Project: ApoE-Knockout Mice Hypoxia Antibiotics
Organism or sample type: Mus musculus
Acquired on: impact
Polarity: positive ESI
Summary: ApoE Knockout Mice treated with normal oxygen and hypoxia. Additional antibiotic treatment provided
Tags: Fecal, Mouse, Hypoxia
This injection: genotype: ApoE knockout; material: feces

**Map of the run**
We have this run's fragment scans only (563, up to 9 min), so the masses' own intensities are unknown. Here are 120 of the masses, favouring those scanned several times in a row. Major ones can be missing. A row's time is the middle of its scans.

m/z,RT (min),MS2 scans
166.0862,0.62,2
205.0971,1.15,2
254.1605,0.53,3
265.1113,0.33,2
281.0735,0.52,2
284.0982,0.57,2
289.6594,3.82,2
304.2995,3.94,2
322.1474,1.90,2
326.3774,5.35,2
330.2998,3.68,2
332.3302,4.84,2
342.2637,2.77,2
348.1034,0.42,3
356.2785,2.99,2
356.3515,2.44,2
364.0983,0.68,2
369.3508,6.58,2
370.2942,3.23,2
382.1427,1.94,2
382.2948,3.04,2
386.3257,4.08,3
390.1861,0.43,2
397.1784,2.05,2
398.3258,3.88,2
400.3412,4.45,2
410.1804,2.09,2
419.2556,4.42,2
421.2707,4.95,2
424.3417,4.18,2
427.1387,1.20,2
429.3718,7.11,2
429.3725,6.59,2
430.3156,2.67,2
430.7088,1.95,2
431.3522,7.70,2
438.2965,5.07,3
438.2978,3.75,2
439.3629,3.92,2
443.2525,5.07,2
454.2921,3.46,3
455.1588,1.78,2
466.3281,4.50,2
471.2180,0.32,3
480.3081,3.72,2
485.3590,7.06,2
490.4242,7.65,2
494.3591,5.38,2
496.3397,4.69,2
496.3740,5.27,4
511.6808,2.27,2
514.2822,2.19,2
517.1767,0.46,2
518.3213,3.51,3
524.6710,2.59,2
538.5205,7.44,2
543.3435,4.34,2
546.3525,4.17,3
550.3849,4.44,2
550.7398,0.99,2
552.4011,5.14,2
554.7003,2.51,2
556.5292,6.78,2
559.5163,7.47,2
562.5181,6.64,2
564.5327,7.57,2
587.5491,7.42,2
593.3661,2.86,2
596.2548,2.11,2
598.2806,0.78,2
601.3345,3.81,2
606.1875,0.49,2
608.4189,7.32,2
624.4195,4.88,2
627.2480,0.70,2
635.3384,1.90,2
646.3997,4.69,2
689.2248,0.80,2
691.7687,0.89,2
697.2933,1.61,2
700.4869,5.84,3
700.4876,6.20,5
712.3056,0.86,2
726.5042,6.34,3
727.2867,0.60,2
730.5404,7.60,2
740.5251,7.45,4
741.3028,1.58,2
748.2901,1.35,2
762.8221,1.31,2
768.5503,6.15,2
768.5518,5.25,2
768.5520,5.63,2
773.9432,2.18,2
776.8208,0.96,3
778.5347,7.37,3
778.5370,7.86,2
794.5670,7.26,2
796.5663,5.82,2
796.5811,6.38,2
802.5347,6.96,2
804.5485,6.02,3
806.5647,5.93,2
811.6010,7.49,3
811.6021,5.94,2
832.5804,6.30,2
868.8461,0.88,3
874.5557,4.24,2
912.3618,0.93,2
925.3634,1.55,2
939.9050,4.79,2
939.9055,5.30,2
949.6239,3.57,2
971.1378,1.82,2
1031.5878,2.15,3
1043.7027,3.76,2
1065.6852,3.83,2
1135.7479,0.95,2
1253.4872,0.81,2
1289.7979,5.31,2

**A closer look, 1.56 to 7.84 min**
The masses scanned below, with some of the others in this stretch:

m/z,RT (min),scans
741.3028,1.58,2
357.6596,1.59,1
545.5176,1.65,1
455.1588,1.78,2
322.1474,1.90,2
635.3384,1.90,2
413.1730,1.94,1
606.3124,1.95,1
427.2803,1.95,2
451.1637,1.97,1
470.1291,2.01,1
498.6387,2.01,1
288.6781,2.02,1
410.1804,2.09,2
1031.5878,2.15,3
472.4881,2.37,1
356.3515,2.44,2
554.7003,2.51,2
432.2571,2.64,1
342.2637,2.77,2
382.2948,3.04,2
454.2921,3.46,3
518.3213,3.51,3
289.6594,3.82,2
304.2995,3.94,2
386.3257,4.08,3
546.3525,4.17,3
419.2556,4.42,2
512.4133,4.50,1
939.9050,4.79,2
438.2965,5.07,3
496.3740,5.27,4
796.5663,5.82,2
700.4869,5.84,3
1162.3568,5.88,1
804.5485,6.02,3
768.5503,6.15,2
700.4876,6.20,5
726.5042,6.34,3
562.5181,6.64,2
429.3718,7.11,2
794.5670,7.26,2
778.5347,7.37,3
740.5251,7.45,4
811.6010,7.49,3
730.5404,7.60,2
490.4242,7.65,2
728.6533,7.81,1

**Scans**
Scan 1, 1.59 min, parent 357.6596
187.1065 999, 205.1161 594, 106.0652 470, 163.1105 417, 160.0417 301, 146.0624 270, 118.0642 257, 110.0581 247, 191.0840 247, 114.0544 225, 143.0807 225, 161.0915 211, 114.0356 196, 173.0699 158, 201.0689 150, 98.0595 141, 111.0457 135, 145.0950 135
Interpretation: Fragments with one fitting formula: 143.0807 C6H11N2O2+, 118.0642 C8H8N+, 114.0544 C5H8NO2+, 106.0652 C7H8N+. No confident formula. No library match.

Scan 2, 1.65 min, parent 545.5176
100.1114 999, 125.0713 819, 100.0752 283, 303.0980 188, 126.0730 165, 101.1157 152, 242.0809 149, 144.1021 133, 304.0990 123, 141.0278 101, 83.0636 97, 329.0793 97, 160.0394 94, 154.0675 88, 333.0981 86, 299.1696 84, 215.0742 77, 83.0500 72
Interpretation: Fragments with one fitting formula: 144.1021 C7H14NO2+, 125.0713 C6H9N2O+, 100.1114 C6H14N+, 83.0500 C5H7O+. No confident formula. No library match.

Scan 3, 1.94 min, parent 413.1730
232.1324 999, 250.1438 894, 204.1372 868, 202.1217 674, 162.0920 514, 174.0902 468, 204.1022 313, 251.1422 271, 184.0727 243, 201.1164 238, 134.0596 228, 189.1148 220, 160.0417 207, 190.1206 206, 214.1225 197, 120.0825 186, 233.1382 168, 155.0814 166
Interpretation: Best ion formula, uncertain: C19H29N2O6S+. A better scan would help confirm this. (p = 0.75)

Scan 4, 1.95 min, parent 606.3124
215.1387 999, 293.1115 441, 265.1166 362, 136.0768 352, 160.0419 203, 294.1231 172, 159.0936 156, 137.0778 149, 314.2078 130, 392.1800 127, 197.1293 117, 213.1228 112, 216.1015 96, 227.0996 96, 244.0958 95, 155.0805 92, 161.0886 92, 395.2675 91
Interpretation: Fragments: 294.1231 C17H16N3O2+, 215.1387 C10H19N2O3+. Best ion formula, uncertain: C29H44N5O9+. (p = 0.80).
Candidates for C29H43N5O9 [M+H]+, with the chance of each:
  CC(C)C(NC(=O)C(Cc1ccc(O)cc1)NC(=O)CCC(N)C(=O)O)C(=O)NC(C(=O)N1CCCC1C(=O)O)C(C)C (in silico): 11%
  other: 89%

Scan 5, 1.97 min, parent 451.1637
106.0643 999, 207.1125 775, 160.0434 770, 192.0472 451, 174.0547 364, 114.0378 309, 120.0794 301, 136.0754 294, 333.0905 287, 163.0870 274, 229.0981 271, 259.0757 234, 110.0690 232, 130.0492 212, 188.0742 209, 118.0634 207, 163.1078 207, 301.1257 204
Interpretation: Assigned ions: 207.1125 C11H15N2O2+, 160.0434 C6H10NO2S+, 106.0643 C7H8N+. Best ion formula, uncertain: C20H27N4O6S+. (p = 0.54)

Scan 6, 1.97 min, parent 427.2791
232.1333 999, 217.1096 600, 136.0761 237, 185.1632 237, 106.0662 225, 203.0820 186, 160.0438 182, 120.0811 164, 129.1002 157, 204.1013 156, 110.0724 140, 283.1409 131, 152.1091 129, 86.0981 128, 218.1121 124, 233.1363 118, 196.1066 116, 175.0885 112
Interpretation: Fragments with one fitting formula: 136.0761 C8H10NO+, 120.0811 C8H10N+. Commonly read as 136.0761 (tyrosine immonium), 120.0811 (phenylalanine immonium), though other structures fit. No confident formula. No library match.

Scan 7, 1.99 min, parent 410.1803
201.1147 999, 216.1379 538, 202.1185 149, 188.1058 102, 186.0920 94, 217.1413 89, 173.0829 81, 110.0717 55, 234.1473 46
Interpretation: Best ion formula, uncertain: C20H28NO8+. A better scan would help confirm this. (p = 0.71)

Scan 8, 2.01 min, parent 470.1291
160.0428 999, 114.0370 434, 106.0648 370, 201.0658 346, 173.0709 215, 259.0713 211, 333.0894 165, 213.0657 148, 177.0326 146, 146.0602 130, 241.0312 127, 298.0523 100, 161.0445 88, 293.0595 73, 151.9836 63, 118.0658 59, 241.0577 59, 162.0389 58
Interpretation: Reads as calcium adduct ion (CaC15H27N4O9Na+). (p = 0.53)

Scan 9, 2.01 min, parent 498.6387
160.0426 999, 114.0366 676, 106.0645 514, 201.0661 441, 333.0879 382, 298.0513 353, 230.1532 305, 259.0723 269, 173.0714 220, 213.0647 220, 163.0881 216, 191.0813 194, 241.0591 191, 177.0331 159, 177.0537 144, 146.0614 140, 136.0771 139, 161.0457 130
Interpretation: Fragments with one fitting formula: 106.0645 C7H8N+. No confident formula. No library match.

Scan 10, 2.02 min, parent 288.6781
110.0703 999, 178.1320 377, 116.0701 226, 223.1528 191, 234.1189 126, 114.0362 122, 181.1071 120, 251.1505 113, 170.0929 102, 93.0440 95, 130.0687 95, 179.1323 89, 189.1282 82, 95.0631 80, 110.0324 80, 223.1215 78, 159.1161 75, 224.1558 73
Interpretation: No confident formula. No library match.

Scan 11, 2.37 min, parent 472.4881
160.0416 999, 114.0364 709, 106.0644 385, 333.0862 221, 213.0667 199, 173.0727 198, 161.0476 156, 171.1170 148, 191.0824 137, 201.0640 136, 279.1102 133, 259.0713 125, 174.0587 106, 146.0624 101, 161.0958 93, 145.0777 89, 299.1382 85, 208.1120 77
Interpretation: Fragments with one fitting formula: 171.1170 C13H15+, 106.0644 C7H8N+. No confident formula. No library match.

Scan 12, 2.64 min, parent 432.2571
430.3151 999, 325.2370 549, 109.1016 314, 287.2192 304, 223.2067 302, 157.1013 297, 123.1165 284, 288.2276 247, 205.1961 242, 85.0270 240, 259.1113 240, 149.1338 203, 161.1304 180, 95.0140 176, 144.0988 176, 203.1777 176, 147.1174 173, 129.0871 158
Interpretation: Best ion formula, uncertain: C21H38NO8+. A better scan would help confirm this.

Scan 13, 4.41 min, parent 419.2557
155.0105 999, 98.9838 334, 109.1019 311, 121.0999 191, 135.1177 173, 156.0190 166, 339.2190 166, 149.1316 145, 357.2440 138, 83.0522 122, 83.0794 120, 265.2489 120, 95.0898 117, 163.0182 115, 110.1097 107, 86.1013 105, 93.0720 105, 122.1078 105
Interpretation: Fragment formulas: 155.0105 C3H8O5P+, 149.1316 C11H17+, 109.1019 C8H13+, 98.9838 H4O4P+. Best ion formula, uncertain: C21H40O6P+. (p = 0.61).
Candidates for C21H39O6P [M+H]+, with the chance of each:
  CPA(18:1(9Z)/0:0), CCCCCCCCC=CCCCCCCCC(=O)OCC1COP(=O)(O)O1: 23%
  CPA(18:1(11Z)/0:0), CCCCCCC=CCCCCCCCCCC(=O)OCC1COP(=O)(O)O1: 8%
  other: 69%

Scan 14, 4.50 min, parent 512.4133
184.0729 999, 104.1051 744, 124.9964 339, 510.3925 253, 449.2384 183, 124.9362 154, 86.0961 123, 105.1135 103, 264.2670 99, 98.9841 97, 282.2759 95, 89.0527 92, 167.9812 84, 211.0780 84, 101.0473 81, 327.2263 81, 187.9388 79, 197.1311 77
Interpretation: Fragments with one fitting formula: 105.1135 C3H13N4+, 86.0961 C5H12N+. No confident formula. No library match.

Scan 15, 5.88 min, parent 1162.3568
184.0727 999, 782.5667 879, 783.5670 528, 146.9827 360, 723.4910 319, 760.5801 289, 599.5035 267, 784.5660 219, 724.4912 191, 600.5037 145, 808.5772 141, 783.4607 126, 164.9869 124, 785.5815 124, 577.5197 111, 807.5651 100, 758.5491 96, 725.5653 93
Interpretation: No confident formula. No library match.

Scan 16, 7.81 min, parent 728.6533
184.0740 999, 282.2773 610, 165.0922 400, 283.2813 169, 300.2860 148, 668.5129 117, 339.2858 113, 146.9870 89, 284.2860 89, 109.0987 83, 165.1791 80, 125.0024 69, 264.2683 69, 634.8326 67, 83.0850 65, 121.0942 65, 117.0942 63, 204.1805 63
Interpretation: Fragments with one fitting formula: 83.0850 C6H11+. No confident formula. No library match.

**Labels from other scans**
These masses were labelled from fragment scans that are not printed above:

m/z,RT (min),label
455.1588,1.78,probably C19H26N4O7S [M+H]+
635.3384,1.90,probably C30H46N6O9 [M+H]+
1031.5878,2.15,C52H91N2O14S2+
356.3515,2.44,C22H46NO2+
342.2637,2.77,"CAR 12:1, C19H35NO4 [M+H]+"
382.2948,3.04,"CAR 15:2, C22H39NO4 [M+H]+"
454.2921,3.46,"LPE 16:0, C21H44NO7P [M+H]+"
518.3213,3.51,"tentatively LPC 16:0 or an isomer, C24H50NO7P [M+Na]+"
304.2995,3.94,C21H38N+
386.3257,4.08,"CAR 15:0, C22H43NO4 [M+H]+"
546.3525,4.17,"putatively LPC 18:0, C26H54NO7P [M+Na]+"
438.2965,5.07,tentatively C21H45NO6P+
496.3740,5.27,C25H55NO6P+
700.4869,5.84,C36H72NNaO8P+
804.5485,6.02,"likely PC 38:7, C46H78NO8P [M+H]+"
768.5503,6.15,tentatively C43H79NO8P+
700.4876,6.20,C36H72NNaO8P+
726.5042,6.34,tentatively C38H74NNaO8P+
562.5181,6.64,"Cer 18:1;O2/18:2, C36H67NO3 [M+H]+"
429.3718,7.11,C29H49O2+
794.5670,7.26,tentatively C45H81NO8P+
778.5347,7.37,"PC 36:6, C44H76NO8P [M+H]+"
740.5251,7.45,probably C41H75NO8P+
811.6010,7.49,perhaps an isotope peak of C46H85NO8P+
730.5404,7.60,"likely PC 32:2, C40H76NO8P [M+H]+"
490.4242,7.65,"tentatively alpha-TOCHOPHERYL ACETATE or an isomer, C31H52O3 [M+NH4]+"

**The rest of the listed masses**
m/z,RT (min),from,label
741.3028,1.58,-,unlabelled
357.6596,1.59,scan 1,unlabelled
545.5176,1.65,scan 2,unlabelled
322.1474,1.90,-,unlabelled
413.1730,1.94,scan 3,tentatively C19H29N2O6S+
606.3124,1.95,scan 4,tentatively C29H44N5O9+
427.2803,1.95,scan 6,unlabelled
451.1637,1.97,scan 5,tentatively C20H27N4O6S+
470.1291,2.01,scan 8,probably a calcium adduct ion
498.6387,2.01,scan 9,unlabelled
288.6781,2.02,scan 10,unlabelled
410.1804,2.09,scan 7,tentatively C20H28NO8+
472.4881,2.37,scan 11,unlabelled
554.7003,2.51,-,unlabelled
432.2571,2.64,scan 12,tentatively C21H38NO8+
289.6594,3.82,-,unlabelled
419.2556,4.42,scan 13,tentatively C21H40O6P+
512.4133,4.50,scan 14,unlabelled
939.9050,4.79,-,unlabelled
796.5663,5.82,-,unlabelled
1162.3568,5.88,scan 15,unlabelled
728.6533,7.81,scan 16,unlabelled